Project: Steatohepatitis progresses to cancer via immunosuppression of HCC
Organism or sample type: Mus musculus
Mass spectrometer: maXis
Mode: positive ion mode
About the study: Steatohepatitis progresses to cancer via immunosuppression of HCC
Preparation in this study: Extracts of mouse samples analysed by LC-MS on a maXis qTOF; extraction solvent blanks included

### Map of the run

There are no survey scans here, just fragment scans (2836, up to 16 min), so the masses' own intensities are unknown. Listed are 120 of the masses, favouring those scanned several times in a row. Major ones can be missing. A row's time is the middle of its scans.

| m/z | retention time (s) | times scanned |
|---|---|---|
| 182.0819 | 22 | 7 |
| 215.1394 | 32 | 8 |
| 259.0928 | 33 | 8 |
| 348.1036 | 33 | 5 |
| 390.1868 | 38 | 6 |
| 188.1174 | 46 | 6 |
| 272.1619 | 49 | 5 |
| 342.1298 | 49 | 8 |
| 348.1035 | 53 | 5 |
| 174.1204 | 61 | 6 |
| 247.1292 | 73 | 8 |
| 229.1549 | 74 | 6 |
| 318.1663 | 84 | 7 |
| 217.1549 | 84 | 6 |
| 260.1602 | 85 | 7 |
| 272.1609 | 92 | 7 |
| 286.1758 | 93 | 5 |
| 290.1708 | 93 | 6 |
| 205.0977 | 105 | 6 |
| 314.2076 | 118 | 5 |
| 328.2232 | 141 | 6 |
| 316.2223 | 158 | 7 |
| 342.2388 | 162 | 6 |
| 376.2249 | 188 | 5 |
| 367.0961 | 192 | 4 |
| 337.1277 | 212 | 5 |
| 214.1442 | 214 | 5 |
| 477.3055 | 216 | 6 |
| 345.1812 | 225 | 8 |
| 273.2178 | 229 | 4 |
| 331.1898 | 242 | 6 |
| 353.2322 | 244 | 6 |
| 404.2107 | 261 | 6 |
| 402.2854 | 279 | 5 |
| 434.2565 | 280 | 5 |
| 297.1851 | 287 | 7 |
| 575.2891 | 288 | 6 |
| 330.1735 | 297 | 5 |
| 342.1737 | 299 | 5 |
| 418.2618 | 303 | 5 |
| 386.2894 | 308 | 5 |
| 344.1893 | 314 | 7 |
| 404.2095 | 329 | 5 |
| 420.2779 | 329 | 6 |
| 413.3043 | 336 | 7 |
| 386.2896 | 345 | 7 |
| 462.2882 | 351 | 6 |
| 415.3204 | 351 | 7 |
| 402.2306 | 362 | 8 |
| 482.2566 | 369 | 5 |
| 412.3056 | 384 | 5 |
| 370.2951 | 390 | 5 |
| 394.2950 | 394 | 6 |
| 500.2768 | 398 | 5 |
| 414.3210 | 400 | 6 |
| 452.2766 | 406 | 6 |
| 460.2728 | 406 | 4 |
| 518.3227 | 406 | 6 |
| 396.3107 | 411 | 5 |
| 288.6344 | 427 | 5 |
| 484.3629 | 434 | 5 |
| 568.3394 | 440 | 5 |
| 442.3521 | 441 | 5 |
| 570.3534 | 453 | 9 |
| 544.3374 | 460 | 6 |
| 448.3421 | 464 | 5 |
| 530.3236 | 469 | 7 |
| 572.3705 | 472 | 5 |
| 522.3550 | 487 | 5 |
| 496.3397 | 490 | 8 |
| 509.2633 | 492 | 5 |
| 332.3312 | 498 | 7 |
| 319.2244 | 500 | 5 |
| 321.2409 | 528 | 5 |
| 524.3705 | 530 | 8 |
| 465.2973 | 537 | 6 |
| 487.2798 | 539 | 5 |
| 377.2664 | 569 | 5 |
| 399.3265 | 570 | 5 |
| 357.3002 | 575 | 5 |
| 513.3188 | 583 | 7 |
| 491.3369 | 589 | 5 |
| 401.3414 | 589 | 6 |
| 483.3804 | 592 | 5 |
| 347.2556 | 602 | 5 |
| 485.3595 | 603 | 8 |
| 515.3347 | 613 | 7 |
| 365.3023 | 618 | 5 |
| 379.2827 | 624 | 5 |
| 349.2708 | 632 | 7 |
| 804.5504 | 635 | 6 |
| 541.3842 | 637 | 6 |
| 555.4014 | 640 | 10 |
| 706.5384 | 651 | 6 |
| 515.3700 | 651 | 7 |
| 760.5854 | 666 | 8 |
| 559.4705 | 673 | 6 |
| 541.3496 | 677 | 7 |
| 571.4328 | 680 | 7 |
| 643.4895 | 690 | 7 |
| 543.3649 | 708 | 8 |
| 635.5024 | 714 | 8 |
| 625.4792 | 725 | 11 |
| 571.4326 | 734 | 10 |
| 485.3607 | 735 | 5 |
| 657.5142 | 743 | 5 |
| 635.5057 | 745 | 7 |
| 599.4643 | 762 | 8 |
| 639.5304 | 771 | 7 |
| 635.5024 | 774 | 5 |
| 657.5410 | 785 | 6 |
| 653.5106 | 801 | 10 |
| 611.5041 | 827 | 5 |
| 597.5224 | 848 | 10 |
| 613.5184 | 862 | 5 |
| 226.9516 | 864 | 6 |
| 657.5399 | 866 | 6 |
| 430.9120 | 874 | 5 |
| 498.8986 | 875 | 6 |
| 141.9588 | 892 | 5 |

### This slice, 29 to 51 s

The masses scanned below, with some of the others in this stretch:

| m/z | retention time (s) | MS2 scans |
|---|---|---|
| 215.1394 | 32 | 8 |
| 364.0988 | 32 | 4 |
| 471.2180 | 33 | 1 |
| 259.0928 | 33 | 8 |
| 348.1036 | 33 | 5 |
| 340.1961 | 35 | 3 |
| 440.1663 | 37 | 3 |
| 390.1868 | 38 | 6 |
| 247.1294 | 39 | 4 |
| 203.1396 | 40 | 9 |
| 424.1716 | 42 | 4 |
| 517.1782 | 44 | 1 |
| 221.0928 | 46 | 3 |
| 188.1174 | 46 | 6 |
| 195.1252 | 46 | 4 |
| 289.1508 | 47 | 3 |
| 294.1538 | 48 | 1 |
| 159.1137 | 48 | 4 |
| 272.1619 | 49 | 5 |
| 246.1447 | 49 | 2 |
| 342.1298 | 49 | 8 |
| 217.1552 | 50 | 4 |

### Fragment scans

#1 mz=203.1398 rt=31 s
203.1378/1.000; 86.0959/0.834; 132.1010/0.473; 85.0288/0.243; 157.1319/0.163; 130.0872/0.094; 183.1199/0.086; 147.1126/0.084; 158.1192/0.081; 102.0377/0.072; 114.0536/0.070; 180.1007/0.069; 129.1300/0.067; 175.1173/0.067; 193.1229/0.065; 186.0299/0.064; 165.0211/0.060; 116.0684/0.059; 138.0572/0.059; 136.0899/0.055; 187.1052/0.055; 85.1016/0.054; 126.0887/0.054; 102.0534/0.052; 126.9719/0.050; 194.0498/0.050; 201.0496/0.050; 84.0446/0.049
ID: Ion C9H19N2O3+, likely [M+H]+ of C9H18N2O3; structure open. Class: Carboxylic acids and derivatives.
Peaks: m/z 84.0446 C4H6NO+ (C5H13NO2 lost); m/z 85.0288 C4H5O2+ (C5H14N2O lost); m/z 85.1016 C6H13+ (C3H6N2O3 lost); m/z 86.0959 C5H12N+ (C4H7NO3 lost); m/z 132.1010 C6H14NO2+ (C3H5NO lost); m/z 147.1126 C6H15N2O2+ (C3H4O lost); m/z 203.1378 C9H19N2O3+ precursor
Structure candidates for C9H18N2O3 [M+H]+, most likely first: Ala-Ile, CCC(C)C(NC(=O)C(C)N)C(=O)O, p=0.14; Ala-Leu, CC(C)CC(NC(=O)C(C)N)C(=O)O, p=0.13; other, p=0.73

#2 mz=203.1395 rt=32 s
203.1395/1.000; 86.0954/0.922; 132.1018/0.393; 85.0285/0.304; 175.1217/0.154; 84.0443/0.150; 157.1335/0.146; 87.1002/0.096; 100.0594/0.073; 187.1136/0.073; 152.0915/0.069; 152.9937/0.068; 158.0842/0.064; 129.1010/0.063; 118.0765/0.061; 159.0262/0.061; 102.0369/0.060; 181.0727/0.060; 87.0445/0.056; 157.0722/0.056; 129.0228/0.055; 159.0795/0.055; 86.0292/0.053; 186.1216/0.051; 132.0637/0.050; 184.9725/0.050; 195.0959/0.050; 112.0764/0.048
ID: Ion C9H19N2O3+, likely [M+H]+ of C9H18N2O3; structure open. Class: Carboxylic acids and derivatives.
Peaks: m/z 84.0443 C4H6NO+ (C5H13NO2 lost); m/z 85.0285 C4H5O2+ (C5H14N2O lost); m/z 86.0954 C5H12N+ (C4H7NO3 lost); m/z 87.0445 C4H7O2+ (C5H12N2O lost); m/z 112.0764 C6H10NO+ (C3H9NO2 lost); m/z 132.1018 C6H14NO2+ (C3H5NO lost); m/z 157.1335 C8H17N2O+ (CH2O2 lost); m/z 203.1395 C9H19N2O3+ precursor
Structure candidates for C9H18N2O3 [M+H]+, most likely first: Ala-Ile, CCC(C)C(NC(=O)C(C)N)C(=O)O, p=0.08; Ala-Leu, CC(C)CC(NC(=O)C(C)N)C(=O)O, p=0.07; H-Beta-Ala-Leu-OH, CC(C)CC(NC(=O)CCN)C(=O)O, p=0.06; other, p=0.79

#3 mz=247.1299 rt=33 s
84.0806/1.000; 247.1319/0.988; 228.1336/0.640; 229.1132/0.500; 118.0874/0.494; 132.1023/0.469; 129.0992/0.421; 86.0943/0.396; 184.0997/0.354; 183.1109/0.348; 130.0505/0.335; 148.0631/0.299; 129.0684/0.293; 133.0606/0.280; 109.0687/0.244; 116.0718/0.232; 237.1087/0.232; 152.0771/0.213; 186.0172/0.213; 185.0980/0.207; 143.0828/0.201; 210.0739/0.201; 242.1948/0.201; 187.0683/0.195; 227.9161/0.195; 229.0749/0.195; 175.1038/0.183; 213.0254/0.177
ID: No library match. Formula: undetermined. Losses from the precursor: C5H7NO3 to 118.0874. Low-mass fragments fit 132.1023 C6H14NO2+, 130.0505 C5H8NO3+, 84.0806 C5H10N+. Often a marker: 84.0806 (lysine or pipecolate immonium); isomers are possible.

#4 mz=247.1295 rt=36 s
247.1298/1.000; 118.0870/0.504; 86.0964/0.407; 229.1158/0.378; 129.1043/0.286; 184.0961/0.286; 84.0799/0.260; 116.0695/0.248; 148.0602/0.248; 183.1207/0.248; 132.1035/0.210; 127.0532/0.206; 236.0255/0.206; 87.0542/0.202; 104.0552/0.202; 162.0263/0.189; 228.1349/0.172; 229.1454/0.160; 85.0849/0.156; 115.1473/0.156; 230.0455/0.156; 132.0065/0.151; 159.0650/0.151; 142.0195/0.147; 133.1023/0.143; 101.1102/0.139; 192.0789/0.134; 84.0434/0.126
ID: Ion formula C10H19N2O5+; adduct and structure open. This scan alone may not settle the call.

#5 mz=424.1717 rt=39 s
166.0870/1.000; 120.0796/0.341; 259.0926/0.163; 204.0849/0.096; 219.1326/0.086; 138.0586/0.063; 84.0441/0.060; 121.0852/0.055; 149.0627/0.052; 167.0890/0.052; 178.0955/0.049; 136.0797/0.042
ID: [M+H]+ of C19H25N3O8; a weak lead is Glu-Glu-Phe, NC(CCC(=O)O)C(=O)NC(CCC(=O)O)C(=O)NC(Cc1ccccc1)C(=O)O or something close to it.
Peaks: m/z 84.0441 C4H6NO+; m/z 166.0870 C9H12NO2+; m/z 259.0926 C10H15N2O6+ (C9H11NO2 lost)
Structure candidates for C19H25N3O8 [M+H]+, most likely first: Glu-Glu-Phe, NC(CCC(=O)O)C(=O)NC(CCC(=O)O)C(=O)NC(Cc1ccccc1)C(=O)O, p=0.18; other, p=0.82

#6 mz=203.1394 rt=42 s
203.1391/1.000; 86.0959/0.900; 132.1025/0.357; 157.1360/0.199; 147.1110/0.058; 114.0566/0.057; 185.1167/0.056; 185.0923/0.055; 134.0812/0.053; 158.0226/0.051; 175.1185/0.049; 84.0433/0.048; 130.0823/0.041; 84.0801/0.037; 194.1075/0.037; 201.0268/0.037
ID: Ion C9H19N2O3+, likely [M+H]+ of C9H18N2O3; structure open. Class: Carboxylic acids and derivatives.
Peaks: m/z 84.0801 C5H10N+ (C4H9NO3 lost); m/z 86.0959 C5H12N+ (C4H7NO3 lost); m/z 132.1025 C6H14NO2+ (C3H5NO lost); m/z 134.0812 C5H12NO3+ (C4H7N lost); m/z 203.1391 C9H19N2O3+ precursor
Structure candidates for C9H18N2O3 [M+H]+, most likely first: Ala-Ile, CCC(C)C(NC(=O)C(C)N)C(=O)O, p=0.15; H-Beta-Ala-Leu-OH, CC(C)CC(NC(=O)CCN)C(=O)O, p=0.11; Ala-Leu, CC(C)CC(NC(=O)C(C)N)C(=O)O, p=0.10; other, p=0.64

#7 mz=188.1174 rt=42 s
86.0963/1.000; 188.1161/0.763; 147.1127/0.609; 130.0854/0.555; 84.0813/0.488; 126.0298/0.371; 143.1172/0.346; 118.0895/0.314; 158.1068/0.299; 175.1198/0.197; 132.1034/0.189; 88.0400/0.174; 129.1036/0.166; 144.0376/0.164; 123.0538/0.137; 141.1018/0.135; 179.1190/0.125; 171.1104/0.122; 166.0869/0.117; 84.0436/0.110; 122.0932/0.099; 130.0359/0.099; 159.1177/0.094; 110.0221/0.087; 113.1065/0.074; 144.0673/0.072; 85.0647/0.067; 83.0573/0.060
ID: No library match. Formula: undetermined. Losses from the precursor: CH2O to 158.1068. Low-mass fragments fit 147.1127 C6H15N2O2+, 86.0963 C5H12N+, 84.0813 C5H10N+. Often a marker: 86.0963 (leucine or isoleucine immonium), 84.0813 (lysine or pipecolate immonium); isomers are possible.

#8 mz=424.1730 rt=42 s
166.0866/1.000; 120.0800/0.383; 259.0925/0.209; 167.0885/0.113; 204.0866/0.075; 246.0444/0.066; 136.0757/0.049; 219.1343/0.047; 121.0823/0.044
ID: [M+H]+ of C19H25N3O8; a weak lead is Glu-Glu-Phe, NC(CCC(=O)O)C(=O)NC(CCC(=O)O)C(=O)NC(Cc1ccccc1)C(=O)O or something close to it.
Peaks: m/z 120.0800 C8H10N+; m/z 136.0757 C8H10NO+; m/z 166.0866 C9H12NO2+; m/z 204.0866 C8H14NO5+; m/z 219.1343 C9H19N2O4+; m/z 259.0925 C10H15N2O6+ (C9H11NO2 lost)
Structure candidates for C19H25N3O8 [M+H]+, most likely first: Glu-Glu-Phe, NC(CCC(=O)O)C(=O)NC(CCC(=O)O)C(=O)NC(Cc1ccccc1)C(=O)O, p=0.18; other, p=0.82

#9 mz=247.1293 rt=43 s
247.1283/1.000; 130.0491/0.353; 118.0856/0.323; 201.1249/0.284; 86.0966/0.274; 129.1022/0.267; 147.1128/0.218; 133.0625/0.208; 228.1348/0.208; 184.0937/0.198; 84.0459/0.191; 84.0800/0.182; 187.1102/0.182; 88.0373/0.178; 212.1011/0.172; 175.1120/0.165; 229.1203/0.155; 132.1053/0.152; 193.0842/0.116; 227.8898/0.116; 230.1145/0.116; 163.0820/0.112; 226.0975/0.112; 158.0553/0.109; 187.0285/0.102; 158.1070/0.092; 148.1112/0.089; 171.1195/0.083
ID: Ion C10H19N2O5+, likely [M+H]+ of C10H18N2O5; structure open.

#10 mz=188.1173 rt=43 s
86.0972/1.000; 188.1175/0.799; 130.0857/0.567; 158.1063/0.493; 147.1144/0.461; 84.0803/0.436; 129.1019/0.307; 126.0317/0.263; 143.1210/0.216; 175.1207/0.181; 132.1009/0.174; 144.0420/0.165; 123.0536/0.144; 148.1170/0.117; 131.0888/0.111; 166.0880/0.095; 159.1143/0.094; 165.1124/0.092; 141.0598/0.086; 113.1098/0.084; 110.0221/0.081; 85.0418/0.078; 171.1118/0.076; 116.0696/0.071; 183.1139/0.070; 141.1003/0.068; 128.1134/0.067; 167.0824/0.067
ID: Best ion formula, uncertain: C11H14N3+. May be an in-source fragment.

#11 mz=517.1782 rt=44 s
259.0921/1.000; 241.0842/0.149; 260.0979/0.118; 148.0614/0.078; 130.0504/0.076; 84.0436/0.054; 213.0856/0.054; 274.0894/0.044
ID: Best ion formula, uncertain: C20H29N4O12+.
Peaks: m/z 84.0436 C4H6NO+; m/z 130.0504 C5H8NO3+; m/z 241.0842 C13H11N3O2+•; m/z 259.0921 C10H15N2O6+

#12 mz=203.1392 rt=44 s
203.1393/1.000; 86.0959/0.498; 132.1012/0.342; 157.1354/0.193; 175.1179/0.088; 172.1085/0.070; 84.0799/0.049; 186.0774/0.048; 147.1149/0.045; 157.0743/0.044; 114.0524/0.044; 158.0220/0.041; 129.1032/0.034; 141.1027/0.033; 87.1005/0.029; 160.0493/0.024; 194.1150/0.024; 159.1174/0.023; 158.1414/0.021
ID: Ion C9H19N2O3+, likely [M+H]+ of C9H18N2O3; structure open. Class: Carboxylic acids and derivatives.
Peaks: m/z 84.0799 C5H10N+ (C4H9NO3 lost); m/z 86.0959 C5H12N+ (C4H7NO3 lost); m/z 132.1012 C6H14NO2+ (C3H5NO lost); m/z 141.1027 C7H13N2O+ (C2H6O2 lost); m/z 203.1393 C9H19N2O3+ precursor
Structure candidates for C9H18N2O3 [M+H]+, most likely first: Ala-Ile, CCC(C)C(NC(=O)C(C)N)C(=O)O, p=0.20; Ala-Leu, CC(C)CC(NC(=O)C(C)N)C(=O)O, p=0.15; H-Beta-Ala-Leu-OH, CC(C)CC(NC(=O)CCN)C(=O)O, p=0.05; other, p=0.60

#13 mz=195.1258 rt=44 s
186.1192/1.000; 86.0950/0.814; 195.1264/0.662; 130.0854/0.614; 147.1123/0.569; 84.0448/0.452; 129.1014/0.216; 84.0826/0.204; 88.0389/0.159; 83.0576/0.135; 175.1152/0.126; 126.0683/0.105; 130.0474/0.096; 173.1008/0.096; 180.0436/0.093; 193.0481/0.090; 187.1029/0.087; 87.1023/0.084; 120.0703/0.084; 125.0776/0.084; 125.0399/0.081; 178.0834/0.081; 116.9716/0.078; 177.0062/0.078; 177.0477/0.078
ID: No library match. Formula: undetermined. Low-mass fragments fit 84.0448 C4H6NO+. Often a marker: 84.0448 (glutamate or glutamine fragment); isomers are possible.

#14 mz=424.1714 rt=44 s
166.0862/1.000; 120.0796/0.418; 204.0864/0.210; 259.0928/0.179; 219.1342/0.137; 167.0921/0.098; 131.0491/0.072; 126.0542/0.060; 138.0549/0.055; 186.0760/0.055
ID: [M+H]+ of C19H25N3O8; a weak lead is Glu-Glu-Phe, NC(CCC(=O)O)C(=O)NC(CCC(=O)O)C(=O)NC(Cc1ccccc1)C(=O)O or something close to it.
Peaks: m/z 126.0542 C6H8NO2+; m/z 131.0491 C9H7O+; m/z 138.0549 C7H8NO2+; m/z 166.0862 C9H12NO2+; m/z 186.0760 C8H12NO4+; m/z 204.0864 C8H14NO5+; m/z 219.1342 C9H19N2O4+; m/z 259.0928 C10H15N2O6+ (C9H11NO2 lost)
Structure candidates for C19H25N3O8 [M+H]+, most likely first: Glu-Glu-Phe, NC(CCC(=O)O)C(=O)NC(CCC(=O)O)C(=O)NC(Cc1ccccc1)C(=O)O, p=0.18; other, p=0.82

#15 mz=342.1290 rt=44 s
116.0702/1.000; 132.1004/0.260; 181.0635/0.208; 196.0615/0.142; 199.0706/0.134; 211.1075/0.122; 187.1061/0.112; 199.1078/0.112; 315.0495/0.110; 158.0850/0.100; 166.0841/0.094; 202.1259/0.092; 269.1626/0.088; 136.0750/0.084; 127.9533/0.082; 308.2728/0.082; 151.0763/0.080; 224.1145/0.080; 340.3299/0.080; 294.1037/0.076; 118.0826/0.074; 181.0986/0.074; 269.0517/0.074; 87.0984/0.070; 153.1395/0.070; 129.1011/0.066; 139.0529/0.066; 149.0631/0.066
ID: Ion C14H20N3O7+, likely [M+H]+ of C14H19N3O7; structure open. This scan alone may not settle the call.
Peaks: m/z 116.0702 C5H10NO2+; m/z 136.0750 C8H10NO+; m/z 153.1395 C9H17N2+ (C5H3NO7 lost); m/z 181.0635 C11H7N3+•; m/z 199.0706 C8H11N2O4+ (C6H9NO3 lost); m/z 199.1078 C9H15N2O3+ (C5H5NO4 lost); m/z 211.1075 C10H15N2O3+ (C4H5NO4 lost)

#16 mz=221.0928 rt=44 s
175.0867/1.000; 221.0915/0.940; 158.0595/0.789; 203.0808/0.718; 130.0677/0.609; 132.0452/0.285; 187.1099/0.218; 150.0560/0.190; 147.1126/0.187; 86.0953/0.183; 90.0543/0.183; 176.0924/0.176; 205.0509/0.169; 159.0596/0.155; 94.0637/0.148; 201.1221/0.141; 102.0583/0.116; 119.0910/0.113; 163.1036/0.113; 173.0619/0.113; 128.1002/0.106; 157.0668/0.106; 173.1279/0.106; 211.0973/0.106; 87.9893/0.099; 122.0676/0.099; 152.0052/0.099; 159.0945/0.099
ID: Ion formula C11H13N2O3+; adduct and structure open. This scan alone may not settle the call.

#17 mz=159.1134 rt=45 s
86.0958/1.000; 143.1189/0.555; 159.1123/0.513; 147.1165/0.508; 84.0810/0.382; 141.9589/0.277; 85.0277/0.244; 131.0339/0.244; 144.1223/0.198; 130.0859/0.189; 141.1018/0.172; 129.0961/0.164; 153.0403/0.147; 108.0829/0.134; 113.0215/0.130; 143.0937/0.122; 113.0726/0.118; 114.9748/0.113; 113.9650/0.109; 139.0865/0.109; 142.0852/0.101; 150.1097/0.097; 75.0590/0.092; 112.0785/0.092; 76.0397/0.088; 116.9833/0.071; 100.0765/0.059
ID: Ion formula C7H15N2O2+; adduct and structure open. This scan alone may not settle the call.

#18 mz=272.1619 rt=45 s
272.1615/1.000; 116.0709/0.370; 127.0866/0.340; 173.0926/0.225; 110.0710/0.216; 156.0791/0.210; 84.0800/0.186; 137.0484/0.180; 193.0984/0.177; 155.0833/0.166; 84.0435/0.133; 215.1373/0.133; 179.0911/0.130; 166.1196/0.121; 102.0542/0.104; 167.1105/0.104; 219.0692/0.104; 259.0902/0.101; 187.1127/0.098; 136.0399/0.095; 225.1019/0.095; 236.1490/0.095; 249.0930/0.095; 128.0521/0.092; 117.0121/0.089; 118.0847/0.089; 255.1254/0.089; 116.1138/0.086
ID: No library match. Formula: undetermined. Low-mass fragments fit 127.0866 C6H11N2O+, 116.0709 C5H10NO2+, 110.0710 C5H8N3+, 102.0542 C4H8NO2+, 84.0800 C5H10N+. Often a marker: 110.0710 (histidine immonium), 84.0800 (lysine or pipecolate immonium); isomers are possible.

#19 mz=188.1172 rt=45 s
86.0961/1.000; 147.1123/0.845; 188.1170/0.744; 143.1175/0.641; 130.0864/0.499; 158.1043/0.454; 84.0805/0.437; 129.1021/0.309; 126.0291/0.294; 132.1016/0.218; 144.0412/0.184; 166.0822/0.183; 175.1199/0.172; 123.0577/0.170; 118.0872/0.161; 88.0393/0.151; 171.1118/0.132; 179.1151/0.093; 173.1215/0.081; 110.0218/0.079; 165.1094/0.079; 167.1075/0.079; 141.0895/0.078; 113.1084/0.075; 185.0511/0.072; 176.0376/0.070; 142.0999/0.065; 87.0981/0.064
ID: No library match. Formula: undetermined. Low-mass fragments fit 130.0864 C6H12NO2+, 86.0961 C5H12N+, 84.0805 C5H10N+. Often a marker: 86.0961 (leucine or isoleucine immonium), 84.0805 (lysine or pipecolate immonium); isomers are possible.

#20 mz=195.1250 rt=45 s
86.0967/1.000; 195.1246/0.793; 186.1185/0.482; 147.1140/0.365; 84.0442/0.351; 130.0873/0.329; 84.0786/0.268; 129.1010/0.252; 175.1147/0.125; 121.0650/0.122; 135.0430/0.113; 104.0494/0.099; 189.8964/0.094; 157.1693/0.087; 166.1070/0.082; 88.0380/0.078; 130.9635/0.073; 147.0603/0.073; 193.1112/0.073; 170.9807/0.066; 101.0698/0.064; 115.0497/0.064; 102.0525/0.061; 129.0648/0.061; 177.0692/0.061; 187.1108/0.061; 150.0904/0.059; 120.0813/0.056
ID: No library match. Formula: undetermined. Low-mass fragments fit 121.0650 C8H9O+, 120.0813 C8H10N+, 104.0494 C7H6N+, 86.0967 C5H12N+, 84.0442 C4H6NO+. Often a marker: 86.0967 (leucine or isoleucine immonium), 84.0442 (glutamate or glutamine fragment); isomers are possible.

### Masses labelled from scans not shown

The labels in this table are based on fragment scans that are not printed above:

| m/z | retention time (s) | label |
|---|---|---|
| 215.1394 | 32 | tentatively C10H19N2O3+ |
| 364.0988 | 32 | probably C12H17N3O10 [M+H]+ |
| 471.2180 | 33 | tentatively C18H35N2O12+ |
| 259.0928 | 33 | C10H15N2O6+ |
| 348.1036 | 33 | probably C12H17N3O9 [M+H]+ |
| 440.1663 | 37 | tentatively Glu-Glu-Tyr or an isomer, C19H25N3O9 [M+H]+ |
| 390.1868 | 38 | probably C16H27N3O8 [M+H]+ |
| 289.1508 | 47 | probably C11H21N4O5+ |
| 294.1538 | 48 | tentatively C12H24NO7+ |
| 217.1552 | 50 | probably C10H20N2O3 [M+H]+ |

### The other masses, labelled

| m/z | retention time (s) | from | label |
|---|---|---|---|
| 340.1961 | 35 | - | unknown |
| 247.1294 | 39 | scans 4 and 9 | probably C10H18N2O5 [M+H]+ |
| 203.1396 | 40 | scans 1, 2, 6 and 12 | probably C9H18N2O3 [M+H]+ |
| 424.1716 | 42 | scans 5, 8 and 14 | tentatively Glu-Glu-Phe or an isomer, C19H25N3O8 [M+H]+ |
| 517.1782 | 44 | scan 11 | tentatively C20H29N4O12+ |
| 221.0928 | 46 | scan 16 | probably C11H13N2O3+ |
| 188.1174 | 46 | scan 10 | tentatively C11H14N3+ |
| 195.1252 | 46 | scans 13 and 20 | unknown |
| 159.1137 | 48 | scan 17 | probably C7H15N2O2+ |
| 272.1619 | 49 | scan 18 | unknown |
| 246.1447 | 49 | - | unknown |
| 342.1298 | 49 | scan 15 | probably C14H19N3O7 [M+H]+ |